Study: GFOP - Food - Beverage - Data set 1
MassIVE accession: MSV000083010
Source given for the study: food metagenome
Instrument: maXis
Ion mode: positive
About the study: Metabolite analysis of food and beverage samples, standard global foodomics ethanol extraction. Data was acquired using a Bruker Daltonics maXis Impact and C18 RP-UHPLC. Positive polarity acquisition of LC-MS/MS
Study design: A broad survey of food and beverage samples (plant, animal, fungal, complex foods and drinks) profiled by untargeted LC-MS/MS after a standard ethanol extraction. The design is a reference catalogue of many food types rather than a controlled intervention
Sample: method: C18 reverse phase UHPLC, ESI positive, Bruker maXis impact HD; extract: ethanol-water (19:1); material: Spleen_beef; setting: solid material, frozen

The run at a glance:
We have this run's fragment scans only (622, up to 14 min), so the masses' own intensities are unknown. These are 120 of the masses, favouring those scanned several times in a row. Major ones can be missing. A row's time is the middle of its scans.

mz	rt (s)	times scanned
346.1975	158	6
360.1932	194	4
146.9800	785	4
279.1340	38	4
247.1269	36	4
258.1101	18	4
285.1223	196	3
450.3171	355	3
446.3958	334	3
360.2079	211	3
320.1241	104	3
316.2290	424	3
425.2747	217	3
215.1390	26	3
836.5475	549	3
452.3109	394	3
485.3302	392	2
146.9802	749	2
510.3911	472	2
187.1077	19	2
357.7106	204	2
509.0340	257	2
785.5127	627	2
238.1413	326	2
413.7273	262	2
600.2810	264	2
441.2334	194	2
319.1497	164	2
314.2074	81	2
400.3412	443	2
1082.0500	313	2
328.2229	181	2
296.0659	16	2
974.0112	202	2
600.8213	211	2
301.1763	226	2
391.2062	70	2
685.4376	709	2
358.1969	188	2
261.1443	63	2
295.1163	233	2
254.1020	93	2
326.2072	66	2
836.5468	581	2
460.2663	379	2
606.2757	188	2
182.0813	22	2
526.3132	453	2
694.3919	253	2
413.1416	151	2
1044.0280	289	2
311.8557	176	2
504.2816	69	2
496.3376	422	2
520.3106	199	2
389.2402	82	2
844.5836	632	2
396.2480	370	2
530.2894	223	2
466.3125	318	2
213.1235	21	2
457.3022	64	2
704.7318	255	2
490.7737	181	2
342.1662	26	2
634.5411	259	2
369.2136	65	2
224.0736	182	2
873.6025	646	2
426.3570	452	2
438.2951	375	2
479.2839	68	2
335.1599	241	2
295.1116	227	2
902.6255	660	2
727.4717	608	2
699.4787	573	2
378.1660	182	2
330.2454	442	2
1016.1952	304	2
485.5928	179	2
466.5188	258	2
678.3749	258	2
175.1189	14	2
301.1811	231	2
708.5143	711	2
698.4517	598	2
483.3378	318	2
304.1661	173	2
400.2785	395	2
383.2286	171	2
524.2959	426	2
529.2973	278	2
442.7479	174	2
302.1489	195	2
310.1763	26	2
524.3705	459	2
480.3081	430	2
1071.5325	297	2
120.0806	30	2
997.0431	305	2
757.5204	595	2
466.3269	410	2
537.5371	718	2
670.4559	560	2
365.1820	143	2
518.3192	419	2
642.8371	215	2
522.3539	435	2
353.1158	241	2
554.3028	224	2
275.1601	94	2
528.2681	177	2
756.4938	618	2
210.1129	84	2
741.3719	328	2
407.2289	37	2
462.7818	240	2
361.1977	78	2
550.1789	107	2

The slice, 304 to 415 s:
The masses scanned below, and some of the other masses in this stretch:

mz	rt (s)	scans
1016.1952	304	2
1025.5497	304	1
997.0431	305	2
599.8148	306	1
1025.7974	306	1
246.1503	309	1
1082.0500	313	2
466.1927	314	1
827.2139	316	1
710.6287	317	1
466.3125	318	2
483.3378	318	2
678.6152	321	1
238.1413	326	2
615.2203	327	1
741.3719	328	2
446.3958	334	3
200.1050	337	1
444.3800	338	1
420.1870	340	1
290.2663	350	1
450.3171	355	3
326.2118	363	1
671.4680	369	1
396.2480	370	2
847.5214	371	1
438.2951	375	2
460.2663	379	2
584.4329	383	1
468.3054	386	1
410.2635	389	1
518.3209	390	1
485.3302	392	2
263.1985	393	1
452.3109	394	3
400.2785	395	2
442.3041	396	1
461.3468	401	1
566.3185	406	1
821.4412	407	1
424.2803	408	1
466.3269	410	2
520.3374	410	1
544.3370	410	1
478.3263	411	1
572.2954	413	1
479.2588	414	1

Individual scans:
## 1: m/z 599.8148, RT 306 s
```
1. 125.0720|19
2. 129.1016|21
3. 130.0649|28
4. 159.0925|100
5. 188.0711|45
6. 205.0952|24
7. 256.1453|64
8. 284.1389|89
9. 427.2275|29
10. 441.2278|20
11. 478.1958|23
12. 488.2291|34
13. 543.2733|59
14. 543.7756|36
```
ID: Fragments with one fitting formula: 125.0720 C6H9N2O+. No formula scored well. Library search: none.

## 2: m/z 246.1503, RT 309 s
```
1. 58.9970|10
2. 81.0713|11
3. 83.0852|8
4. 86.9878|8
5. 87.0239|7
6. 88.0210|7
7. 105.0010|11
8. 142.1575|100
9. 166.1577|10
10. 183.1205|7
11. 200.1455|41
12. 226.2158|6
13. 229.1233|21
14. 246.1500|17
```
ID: The ion is C12H24NO2S+. (p = 1.00). Class: Carboxylic acids and derivatives.
Peak formulas, by exact mass:
- 246.1500 = C12H24NO2S+ precursor
- 229.1233 = C12H21O2S+
- 200.1455 = C11H22NS+
- 183.1205 = C11H19S+
- 166.1577 = C11H20N+
- 142.1575 = C9H20N+
- 105.0010 = C3H5O2S+
- 88.0210 = C3H6NS+
- 83.0852 = C6H11+
- 81.0713 = C6H9+

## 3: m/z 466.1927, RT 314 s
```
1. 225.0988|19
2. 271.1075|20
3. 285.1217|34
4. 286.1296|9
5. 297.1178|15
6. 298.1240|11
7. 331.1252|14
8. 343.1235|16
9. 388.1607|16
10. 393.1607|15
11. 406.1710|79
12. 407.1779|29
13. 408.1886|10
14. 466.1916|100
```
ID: Mass differences fit C2H4O2 to 406.1710, C6H12O6 to 286.1296. Ranked ion formulas (unconfirmed): C19H32NO12+, score 0.29. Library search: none.

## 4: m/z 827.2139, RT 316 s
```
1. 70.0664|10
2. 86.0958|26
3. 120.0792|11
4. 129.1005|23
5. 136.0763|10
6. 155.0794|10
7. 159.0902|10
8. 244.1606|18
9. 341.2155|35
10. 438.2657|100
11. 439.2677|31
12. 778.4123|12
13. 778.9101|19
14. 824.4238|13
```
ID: Fragments with one fitting formula: 86.0958 C5H12N+, 70.0664 C4H8N+. Often a marker: 86.0958 (leucine or isoleucine immonium); isomers are possible. No formula scored well. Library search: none.

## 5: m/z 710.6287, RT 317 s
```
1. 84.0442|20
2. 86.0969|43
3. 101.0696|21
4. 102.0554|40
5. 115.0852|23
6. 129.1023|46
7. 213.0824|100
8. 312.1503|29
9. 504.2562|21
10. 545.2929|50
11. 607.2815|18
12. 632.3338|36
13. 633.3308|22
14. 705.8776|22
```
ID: Fragments with one fitting formula: 115.0852 C5H11N2O+, 102.0554 C4H8NO2+, 101.0696 C4H9N2O+, 86.0969 C5H12N+. Often a marker: 86.0969 (leucine or isoleucine immonium); isomers are possible. No formula scored well. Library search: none.

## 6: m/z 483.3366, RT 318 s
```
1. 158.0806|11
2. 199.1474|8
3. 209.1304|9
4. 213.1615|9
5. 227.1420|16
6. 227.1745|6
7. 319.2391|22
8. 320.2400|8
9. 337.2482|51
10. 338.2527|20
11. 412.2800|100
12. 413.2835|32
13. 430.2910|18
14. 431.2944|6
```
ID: Likely glycocholic acid, CC(CCC(=O)NCC(=O)O)C1CCC2C3C(O)CC4CC(O)CCC4(C)C3CC(O)C12C (C26H43NO6, [M+NH4]+). (p = 0.70). Class: Steroids and steroid derivatives.
Peak formulas, by exact mass:
- 430.2910 = C26H40NO4+
- 337.2482 = C19H33N2O3+
- 227.1745 = C12H23N2O2+
- 227.1420 = C16H19O+
- 213.1615 = C16H21+
- 209.1304 = C16H17+
- 199.1474 = C15H19+
- 158.0806 = C7H12NO3+ from *C(C)CCC(=O)NCC(=O)O
Ranked candidates for C26H43NO6 [M+NH4]+:
- glycocholic acid, CC(CCC(=O)NCC(=O)O)C1CCC2C3C(O)CC4CC(O)CCC4(C)C3CC(O)C12C, p=0.70
- glycohyocholic acid, CC(CCC(=O)NCC(=O)O)C1CCC2C3C(O)C(O)C4CC(O)CCC4(C)C3CCC12C, p=0.06
- CC(CCC(=O)NCC(=O)O)C1CCC2C3(O)CCC4CC(O)CCC4(C)C3CC(O)C12C, p=0.03
- something else, p=0.21

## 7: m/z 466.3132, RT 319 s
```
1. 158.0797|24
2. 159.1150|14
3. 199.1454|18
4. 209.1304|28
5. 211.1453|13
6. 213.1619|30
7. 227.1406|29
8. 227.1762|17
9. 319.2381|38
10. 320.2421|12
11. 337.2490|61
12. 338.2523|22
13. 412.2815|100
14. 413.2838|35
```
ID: Elutes with scan 6, and the two masses fit one molecule, C26H43NO6, as [M+NH4]+ there and [M+H]+ here. Neutral formula C26H43NO6 ([M+H]+); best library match glycocholic acid, SMILES CC(CCC(=O)NCC(=O)O)C1CCC2C3C(O)CC4CC(O)CCC4(C)C3CC(O)C12C. Class: Lipids and lipid-like molecules > Steroids and steroid derivatives.
Peak formulas, by exact mass:
- 337.2490 = C24H33O+
- 227.1406 = C16H19O+
- 213.1619 = C16H21+
- 209.1304 = C16H17+
- 159.1150 = C12H15+
- 158.0797 = C7H12NO3+ from *C(C)CCC(=O)NCC(=O)O

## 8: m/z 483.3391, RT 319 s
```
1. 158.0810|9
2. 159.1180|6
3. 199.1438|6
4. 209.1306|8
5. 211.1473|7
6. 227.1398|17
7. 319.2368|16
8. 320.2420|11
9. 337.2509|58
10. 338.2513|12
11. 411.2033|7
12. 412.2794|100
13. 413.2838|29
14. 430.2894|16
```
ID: Level 3: C26H43NO6 | [M+NH4]+ | glycocholic acid or isomer | CC(CCC(=O)NCC(=O)O)C1CCC2C3C(O)CC4CC(O)CCC4(C)C3CC(O)C12C. Class: Lipids and lipid-like molecules / Steroids and steroid derivatives.
Peak formulas, by exact mass:
- 320.2420 = C16H34NO5+
- 319.2368 = C19H31N2O2+
- 227.1398 = C11H19N2O3+
- 211.1473 = C16H19+
- 209.1306 = C16H17+
- 199.1438 = C10H19N2O2+
- 159.1180 = C12H15+
- 158.0810 = C7H12NO3+

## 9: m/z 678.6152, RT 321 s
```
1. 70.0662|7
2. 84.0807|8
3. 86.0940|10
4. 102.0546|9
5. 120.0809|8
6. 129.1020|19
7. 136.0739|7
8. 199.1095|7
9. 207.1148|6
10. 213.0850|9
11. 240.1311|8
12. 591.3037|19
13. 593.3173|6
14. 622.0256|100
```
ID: Fragments with one fitting formula: 120.0809 C8H10N+, 102.0546 C4H8NO2+, 84.0807 C5H10N+, 70.0662 C4H8N+. No formula scored well. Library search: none.

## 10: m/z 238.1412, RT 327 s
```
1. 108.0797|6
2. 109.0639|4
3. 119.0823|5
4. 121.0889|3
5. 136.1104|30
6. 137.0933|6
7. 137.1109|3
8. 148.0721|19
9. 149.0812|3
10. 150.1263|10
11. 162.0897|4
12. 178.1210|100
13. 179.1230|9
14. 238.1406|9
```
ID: Mass differences fit C2H4O2 to 178.1210. Ranked ion formulas (unconfirmed): C13H20NO3+, score 0.21. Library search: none.

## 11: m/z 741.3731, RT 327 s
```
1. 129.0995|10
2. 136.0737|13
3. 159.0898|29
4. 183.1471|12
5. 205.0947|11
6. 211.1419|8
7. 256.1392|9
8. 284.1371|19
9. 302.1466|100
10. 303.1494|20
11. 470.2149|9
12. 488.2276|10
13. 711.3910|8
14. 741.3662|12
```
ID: No formula scored well. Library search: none.

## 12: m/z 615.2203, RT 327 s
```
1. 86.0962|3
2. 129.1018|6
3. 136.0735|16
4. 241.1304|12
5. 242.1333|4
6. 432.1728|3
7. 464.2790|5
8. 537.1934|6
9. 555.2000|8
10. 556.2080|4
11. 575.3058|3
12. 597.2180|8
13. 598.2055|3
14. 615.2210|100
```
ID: Ion formula probably C33H35N4O6S+. This scan alone may not settle the call. (p = 0.69).
Peak formulas, by exact mass:
- 615.2210 = C33H35N4O6S+ precursor
- 598.2055 = C33H32N3O6S+
- 597.2180 = C33H33N4O5S+
- 555.2000 = C31H31N4O4S+
- 537.1934 = C31H29N4O3S+
- 129.1018 = C6H13N2O+
- 86.0962 = C5H12N+

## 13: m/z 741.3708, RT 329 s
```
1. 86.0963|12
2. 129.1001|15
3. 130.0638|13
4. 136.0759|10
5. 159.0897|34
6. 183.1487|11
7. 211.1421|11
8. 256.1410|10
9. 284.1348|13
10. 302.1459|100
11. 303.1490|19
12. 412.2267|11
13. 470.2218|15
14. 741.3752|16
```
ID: Fragments with one fitting formula: 86.0963 C5H12N+. No formula scored well. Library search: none.

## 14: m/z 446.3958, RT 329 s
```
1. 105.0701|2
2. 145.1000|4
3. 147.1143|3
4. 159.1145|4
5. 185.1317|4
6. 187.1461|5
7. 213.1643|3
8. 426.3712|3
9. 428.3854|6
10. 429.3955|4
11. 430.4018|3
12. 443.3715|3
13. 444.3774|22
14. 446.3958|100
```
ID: Ion formula probably C29H52NO2+. This scan alone may not settle the call.

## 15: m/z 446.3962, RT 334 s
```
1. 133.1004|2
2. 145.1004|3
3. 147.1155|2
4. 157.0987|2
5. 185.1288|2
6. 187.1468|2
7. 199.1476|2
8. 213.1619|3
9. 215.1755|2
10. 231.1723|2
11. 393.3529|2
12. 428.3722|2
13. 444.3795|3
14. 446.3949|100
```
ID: Ion formula probably C29H52NO2+. This scan alone may not settle the call. (p = 0.69).
Peak formulas, by exact mass:
- 446.3949 = C29H52NO2+ precursor
- 393.3529 = C29H45+
- 231.1723 = C16H23O+
- 213.1619 = C16H21+
- 199.1476 = C15H19+
- 187.1468 = C14H19+
- 147.1155 = C11H15+
- 145.1004 = C11H13+
- 133.1004 = C10H13+

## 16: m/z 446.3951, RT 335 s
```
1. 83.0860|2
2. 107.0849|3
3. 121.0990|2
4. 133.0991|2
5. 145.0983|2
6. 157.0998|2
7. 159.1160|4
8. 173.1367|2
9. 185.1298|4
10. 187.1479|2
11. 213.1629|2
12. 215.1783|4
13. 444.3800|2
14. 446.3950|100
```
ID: Ion formula probably C29H52NO2+. This scan alone may not settle the call.

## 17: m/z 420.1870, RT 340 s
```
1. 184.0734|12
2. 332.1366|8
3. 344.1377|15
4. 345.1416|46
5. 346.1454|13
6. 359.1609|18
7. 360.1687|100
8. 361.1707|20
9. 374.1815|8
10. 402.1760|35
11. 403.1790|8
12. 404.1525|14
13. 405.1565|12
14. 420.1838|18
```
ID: Mass differences fit H2O to 402.1760. No formula scored well. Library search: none.

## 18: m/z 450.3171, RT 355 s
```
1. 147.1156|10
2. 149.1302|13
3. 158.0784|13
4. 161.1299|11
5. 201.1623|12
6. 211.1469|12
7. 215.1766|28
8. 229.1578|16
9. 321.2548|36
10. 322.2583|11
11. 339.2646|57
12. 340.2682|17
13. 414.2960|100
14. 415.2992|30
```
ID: Neutral formula C26H43NO5 ([M+H]+); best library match glycodeoxycholic acid, SMILES CC(CCC(=O)NCC(=O)O)C1CCC2C3CCC4CC(O)CCC4(C)C3CC(O)C12C. Belongs to Steroids and steroid derivatives.
Peak formulas, by exact mass:
- 414.2960 = C26H40NO3+
- 339.2646 = C24H35O+
- 321.2548 = C24H33+
- 229.1578 = C16H21O+
- 211.1469 = C16H19+
- 201.1623 = C15H21+
- 147.1156 = C11H15+

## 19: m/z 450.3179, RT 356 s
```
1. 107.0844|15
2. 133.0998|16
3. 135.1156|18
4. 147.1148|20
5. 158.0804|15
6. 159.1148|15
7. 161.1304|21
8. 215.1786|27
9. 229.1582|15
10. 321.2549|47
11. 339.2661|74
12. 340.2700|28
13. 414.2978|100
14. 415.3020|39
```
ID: Glycoursodeoxycholic acid, CC(CCC(=O)NCC(=O)O)C1CCC2C3C(O)CC4CC(O)CCC4(C)C3CCC12C or a close isomer (C26H43NO5, [M+H]+). (p = 0.98). Class: Steroids and steroid derivatives.
Peak formulas, by exact mass:
- 414.2978 = C26H40NO3+
- 339.2661 = C24H35O+
- 321.2549 = C24H33+
- 229.1582 = C16H21O+
- 215.1786 = C16H23+
- 158.0804 = C7H12NO3+
- 135.1156 = C10H15+
- 133.0998 = C10H13+
- 107.0844 = C8H11+
Ranked candidates for C26H43NO5 [M+H]+:
- Glycoursodeoxycholic acid, CC(CCC(=O)NCC(=O)O)C1CCC2C3C(O)CC4CC(O)CCC4(C)C3CCC12C, p=0.41
- glycodeoxycholic acid, CC(CCC(=O)NCC(=O)O)C1CCC2C3CCC4CC(O)CCC4(C)C3CC(O)C12C, p=0.03
- something else, p=0.56

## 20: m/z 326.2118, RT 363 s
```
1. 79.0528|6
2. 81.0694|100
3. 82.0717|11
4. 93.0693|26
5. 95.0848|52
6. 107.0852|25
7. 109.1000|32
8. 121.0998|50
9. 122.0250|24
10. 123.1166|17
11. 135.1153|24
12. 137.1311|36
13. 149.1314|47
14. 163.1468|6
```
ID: Tentatively S-farnesylcysteine, CC(C)=CCCC(C)=CCCC(C)=CCSCC(N)C(=O)O (C18H31NO2S, [M+H]+). (p = 0.69). Class: Prenol lipids.
Peak formulas, by exact mass:
- 163.1468 = C12H19+
- 149.1314 = C11H17+
- 137.1311 = C10H17+
- 135.1153 = C10H15+
- 123.1166 = C9H15+
- 122.0250 = C6H4NO2+
- 121.0998 = C9H13+
- 109.1000 = C8H13+
- 107.0852 = C8H11+
- 95.0848 = C7H11+
- 93.0693 = C7H9+
- 81.0694 = C6H9+
- 79.0528 = C6H7+
Ranked candidates for C18H31NO2S [M+H]+:
- S-farnesylcysteine, CC(C)=CCCC(C)=CCCC(C)=CCSCC(N)C(=O)O, p=0.69
- CC(C)=CCCC(C)=CCCC(C)=CCNC(CS)C(=O)O, p=0.08
- something else, p=0.23

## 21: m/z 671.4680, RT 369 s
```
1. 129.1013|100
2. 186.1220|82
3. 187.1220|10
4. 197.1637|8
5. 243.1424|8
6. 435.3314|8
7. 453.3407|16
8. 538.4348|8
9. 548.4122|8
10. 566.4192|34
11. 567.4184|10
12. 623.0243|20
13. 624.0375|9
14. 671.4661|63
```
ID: Ion C33H63N6O8+, likely [M+H]+ of C33H62N6O8; structure open. (p = 0.80).
Peak formulas, by exact mass:
- 671.4661 = C33H63N6O8+ precursor
- 567.4184 = C29H55N6O5+
- 566.4192 = C31H56N3O6+
- 197.1637 = C11H21N2O+
- 187.1220 = C12H15N2+
- 129.1013 = C6H13N2O+

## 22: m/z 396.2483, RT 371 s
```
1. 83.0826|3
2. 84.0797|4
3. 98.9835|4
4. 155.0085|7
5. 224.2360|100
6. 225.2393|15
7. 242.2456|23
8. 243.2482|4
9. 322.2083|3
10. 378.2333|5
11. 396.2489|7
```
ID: Ion C18H39NO6P+, likely [M+H]+ of C18H38NO6P; structure open. (p = 0.81).
Peak formulas, by exact mass:
- 396.2489 = C18H39NO6P+ precursor
- 242.2456 = C15H32NO+
- 224.2360 = C15H30N+
- 98.9835 = H4O4P+

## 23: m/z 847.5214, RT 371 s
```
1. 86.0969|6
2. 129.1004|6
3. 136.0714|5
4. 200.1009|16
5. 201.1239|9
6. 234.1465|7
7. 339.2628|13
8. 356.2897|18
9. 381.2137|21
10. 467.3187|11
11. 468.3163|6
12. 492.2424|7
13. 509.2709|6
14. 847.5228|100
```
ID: Fragments with one fitting formula: 86.0969 C5H12N+. Often a marker: 86.0969 (leucine or isoleucine immonium); isomers are possible. No formula scored well. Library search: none.

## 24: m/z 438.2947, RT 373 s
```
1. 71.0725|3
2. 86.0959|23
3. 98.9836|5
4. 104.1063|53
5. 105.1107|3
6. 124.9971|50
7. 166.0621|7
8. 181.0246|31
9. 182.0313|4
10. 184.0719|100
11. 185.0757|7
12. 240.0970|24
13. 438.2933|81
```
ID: Ion C21H45NO6P+, likely [M+H]+ of C21H44NO6P; structure open. (p = 0.92). Class: Glycerophospholipids.
Peak formulas, by exact mass:
- 438.2933 = C21H45NO6P+ precursor
- 240.0970 = C8H19NO5P+
- 184.0719 = C5H15NO4P+
- 181.0246 = C5H10O5P+
- 166.0621 = C5H13NO3P+
- 104.1063 = C5H14NO+
- 98.9836 = H4O4P+
- 86.0959 = C5H12N+

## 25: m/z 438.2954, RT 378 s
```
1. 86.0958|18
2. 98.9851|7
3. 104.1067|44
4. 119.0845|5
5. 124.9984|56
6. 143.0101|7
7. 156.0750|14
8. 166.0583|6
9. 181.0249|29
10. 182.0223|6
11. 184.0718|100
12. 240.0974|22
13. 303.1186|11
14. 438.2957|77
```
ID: Ion C21H45NO6P+, likely [M+H]+ of C21H44NO6P; structure open. (p = 0.91). Class: Glycerophospholipids.
Peak formulas, by exact mass:
- 438.2957 = C21H45NO6P+ precursor
- 240.0974 = C8H19NO5P+
- 184.0718 = C5H15NO4P+
- 181.0249 = C5H10O5P+
- 143.0101 = C2H8O5P+
- 124.9984 = C2H6O4P+
- 119.0845 = C9H11+
- 104.1067 = C5H14NO+
- 98.9851 = H4O4P+
- 86.0958 = C5H12N+

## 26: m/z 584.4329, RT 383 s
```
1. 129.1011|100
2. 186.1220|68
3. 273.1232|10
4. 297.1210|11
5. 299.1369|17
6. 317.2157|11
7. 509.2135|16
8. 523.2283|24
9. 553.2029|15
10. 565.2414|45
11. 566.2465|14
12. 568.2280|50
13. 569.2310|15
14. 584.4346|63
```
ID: Ion C30H58N5O6+, likely [M+H]+ of C30H57N5O6; structure open. This scan alone may not settle the call. (p = 0.77).
Peak formulas, by exact mass:
- 584.4346 = C30H58N5O6+ precursor
- 317.2157 = C14H29N4O4+
- 273.1232 = C15H17N2O3+
- 186.1220 = C8H16N3O2+
- 129.1011 = C6H13N2O+

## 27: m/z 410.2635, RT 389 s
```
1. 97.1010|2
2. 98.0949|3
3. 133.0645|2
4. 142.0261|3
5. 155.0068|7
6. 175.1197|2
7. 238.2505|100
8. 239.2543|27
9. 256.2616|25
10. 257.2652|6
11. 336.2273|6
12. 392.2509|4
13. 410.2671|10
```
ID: Lipid LPE O-14:1 (C19H40NO6P, [M+H]+); chains and positions are not fixed. (p = 0.92).
Peak formulas, by exact mass:
- 410.2671 = C19H41NO6P+ precursor
- 336.2273 = C16H35NO4P+
- 256.2616 = C16H34NO+
- 238.2505 = C16H32N+

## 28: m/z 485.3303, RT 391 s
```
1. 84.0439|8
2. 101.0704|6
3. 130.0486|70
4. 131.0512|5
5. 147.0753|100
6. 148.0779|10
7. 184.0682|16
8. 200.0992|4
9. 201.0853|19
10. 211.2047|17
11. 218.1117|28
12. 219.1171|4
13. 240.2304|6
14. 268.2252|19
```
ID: Ion C24H45N4O6+, likely [M+H]+ of C24H44N4O6; structure open. (p = 0.92). Class: Carboxylic acids and derivatives.
Peak formulas, by exact mass:
- 218.1117 = C8H16N3O4+
- 211.2047 = C14H27O+
- 201.0853 = C8H13N2O4+
- 147.0753 = C5H11N2O3+
- 130.0486 = C5H8NO3+
- 101.0704 = C4H9N2O+
- 84.0439 = C4H6NO+
Ranked candidates for C24H44N4O6 [M+H]+:
- CCCCCCCCCCCCCC(=O)NCC(=O)NC(C)C(=O)NC(CCC(N)=O)C(=O)O, p=0.49
- something else, p=0.51

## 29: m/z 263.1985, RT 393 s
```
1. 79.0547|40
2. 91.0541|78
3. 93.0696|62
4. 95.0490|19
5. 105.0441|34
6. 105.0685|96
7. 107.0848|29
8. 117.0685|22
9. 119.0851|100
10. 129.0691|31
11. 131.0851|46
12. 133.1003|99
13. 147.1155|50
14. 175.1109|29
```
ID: The ion is C17H27O2+. (p = 0.96).
Peak formulas, by exact mass:
- 175.1109 = C12H15O+
- 147.1155 = C11H15+
- 133.1003 = C10H13+
- 131.0851 = C10H11+
- 129.0691 = C10H9+
- 119.0851 = C9H11+
- 117.0685 = C9H9+
- 107.0848 = C8H11+
- 105.0685 = C8H9+
- 95.0490 = C6H7O+
- 93.0696 = C7H9+
- 91.0541 = C7H7+
- 79.0547 = C6H7+

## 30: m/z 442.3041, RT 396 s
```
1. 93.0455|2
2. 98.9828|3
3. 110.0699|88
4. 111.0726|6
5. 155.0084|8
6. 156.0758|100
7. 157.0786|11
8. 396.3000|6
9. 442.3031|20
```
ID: Ion C26H40N3O3+, likely [M+H]+ of C26H39N3O3; structure open. (p = 0.95). Class: Carboxylic acids and derivatives.
Peak formulas, by exact mass:
- 442.3031 = C26H40N3O3+ precursor
- 396.3000 = C25H38N3O+
- 156.0758 = C6H10N3O2+
- 110.0699 = C5H8N3+

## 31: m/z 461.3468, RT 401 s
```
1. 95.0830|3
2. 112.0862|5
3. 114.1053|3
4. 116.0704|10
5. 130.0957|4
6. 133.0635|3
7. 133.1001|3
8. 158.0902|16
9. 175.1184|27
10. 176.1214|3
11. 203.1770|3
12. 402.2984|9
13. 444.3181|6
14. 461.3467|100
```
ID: Lipid FA 20:4 amide of arginine (C26H44N4O3, [M+H]+), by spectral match. Class: N-acyl amide.
Peak formulas, by exact mass:
- 461.3467 = C26H45N4O3+ precursor
- 402.2984 = C25H40NO3+
- 203.1770 = C10H23N2O2+
- 175.1184 = C6H15N4O2+
- 133.1001 = C10H13+
- 116.0704 = C5H10NO2+
- 112.0862 = C5H10N3+

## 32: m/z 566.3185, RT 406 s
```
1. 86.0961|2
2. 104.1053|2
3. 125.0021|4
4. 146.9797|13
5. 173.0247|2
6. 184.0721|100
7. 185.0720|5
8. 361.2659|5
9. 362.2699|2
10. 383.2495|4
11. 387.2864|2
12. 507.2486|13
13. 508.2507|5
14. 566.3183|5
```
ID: The ion is C28H50NNaO7P+. (p = 1.00). Class: Glycerophospholipids.
Peak formulas, by exact mass:
- 566.3183 = C28H50NNaO7P+ precursor
- 507.2486 = C25H41NaO7P+

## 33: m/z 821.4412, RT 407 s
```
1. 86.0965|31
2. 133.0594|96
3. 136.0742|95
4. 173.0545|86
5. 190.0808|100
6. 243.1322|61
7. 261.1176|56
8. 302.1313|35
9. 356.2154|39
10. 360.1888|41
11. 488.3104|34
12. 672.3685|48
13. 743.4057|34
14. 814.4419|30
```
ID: Fragments with one fitting formula: 86.0965 C5H12N+. Often a marker: 86.0965 (leucine or isoleucine immonium); isomers are possible. No formula scored well. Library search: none.

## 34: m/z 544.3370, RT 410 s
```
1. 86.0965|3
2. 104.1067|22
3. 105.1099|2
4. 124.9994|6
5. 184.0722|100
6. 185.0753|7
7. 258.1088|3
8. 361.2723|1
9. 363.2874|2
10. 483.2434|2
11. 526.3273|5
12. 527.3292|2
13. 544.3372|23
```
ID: Lipid: LPC 20:4 (C28H50NO7P, [M+H]+).
Peak formulas, by exact mass:
- 544.3372 = C28H51NO7P+ precursor
- 526.3273 = C28H49NO6P+
- 184.0722 = C5H15NO4P+
- 124.9994 = C2H6O4P+
- 104.1067 = C5H14NO+

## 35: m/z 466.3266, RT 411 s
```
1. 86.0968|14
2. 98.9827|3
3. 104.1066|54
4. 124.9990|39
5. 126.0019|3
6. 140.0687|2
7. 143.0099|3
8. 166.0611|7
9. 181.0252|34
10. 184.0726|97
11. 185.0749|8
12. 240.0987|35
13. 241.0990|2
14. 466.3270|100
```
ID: Ion C23H49NO6P+, likely [M+H]+ of C23H48NO6P; structure open. (p = 0.98). Class: Glycerophospholipids.
Peak formulas, by exact mass:
- 466.3270 = C23H49NO6P+ precursor
- 240.0987 = C8H19NO5P+
- 184.0726 = C5H15NO4P+
- 181.0252 = C5H10O5P+
- 166.0611 = C5H13NO3P+
- 124.9990 = C2H6O4P+
- 104.1066 = C5H14NO+
- 86.0968 = C5H12N+

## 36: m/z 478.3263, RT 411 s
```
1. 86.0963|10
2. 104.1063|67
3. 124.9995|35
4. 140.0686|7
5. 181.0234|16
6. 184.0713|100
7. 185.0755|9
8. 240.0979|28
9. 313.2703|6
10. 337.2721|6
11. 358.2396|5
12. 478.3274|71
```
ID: Fragments with one fitting formula: 104.1063 C5H14NO+, 86.0963 C5H12N+. Often a marker: 104.1063 (choline); isomers are possible. No formula scored well. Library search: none.

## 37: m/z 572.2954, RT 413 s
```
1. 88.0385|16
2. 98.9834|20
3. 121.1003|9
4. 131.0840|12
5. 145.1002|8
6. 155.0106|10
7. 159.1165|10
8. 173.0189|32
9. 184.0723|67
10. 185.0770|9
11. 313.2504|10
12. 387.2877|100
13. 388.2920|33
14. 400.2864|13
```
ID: A weak lead: LPS 22:5, C28H46NO9P, [M+H]+. (p = 0.53).
Peak formulas, by exact mass:
- 400.2864 = C25H38NO3+
- 387.2877 = C25H39O3+
- 313.2504 = C22H33O+
- 184.0723 = C5H15NO4P+
- 173.0189 = C3H10O6P+
- 159.1165 = C12H15+
- 155.0106 = C3H8O5P+
- 145.1002 = C11H13+
- 131.0840 = C10H11+
- 121.1003 = C9H13+
- 98.9834 = H4O4P+
- 88.0385 = C3H6NO2+

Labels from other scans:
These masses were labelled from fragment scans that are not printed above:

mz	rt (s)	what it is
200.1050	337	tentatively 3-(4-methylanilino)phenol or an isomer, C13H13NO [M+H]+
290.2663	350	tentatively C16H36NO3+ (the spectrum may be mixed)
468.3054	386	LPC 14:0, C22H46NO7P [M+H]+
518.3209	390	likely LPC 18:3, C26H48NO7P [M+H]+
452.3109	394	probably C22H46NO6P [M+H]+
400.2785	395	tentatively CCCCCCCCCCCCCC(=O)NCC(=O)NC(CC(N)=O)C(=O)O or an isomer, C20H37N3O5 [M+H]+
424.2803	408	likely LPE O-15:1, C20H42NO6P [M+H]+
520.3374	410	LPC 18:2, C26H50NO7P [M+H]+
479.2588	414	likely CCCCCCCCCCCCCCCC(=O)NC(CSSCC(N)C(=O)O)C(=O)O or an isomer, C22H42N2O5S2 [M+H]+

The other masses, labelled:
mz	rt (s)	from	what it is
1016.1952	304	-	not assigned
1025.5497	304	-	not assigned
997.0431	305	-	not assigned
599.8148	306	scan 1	not assigned
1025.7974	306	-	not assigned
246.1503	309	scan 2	C12H24NO2S+
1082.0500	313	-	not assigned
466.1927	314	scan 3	not assigned
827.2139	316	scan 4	not assigned
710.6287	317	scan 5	not assigned
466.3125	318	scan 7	putatively glycocholic acid, C26H43NO6 [M+H]+
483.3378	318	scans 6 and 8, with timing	probably [M+NH4]+ of the molecule that gives 466.3125 (putatively glycocholic acid)
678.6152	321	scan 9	not assigned
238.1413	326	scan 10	not assigned
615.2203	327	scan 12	tentatively C33H35N4O6S+
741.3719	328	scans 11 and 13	not assigned
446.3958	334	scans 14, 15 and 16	tentatively C29H52NO2+
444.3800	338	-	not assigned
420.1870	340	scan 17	not assigned
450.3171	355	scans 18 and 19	putatively glycodeoxycholic acid, C26H43NO5 [M+H]+
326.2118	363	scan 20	tentatively S-farnesylcysteine, C18H31NO2S [M+H]+
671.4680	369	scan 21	probably C33H62N6O8 [M+H]+
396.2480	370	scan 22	probably C18H38NO6P [M+H]+
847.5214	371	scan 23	not assigned
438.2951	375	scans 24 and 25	probably C21H44NO6P [M+H]+
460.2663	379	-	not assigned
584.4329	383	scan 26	probably C30H57N5O6 [M+H]+
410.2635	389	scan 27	LPE O-14:1, C19H40NO6P [M+H]+
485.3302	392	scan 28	probably C24H44N4O6 [M+H]+
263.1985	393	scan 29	C17H27O2+
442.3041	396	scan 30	probably C26H39N3O3 [M+H]+
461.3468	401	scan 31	putatively FA 20:4 amide of arginine, C26H44N4O3 [M+H]+
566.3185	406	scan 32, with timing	probably [M+Na]+ of the molecule that gives 544.3370 (LPC 20:4)
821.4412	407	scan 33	not assigned
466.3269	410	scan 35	probably C23H48NO6P [M+H]+
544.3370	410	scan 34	LPC 20:4, C28H50NO7P [M+H]+
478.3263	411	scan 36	not assigned
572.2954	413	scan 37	tentatively LPS 22:5, C28H46NO9P [M+H]+

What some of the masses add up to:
- At 318 s, 2 masses probably come from one molecule, putatively glycocholic acid (C26H43NO6): 466.3125 [M+H]+ and 483.3378 [M+NH4]+.
- At 410 s, 2 masses probably come from one molecule, LPC 20:4 (C28H50NO7P): 544.3370 [M+H]+ and 566.3185 [M+Na]+.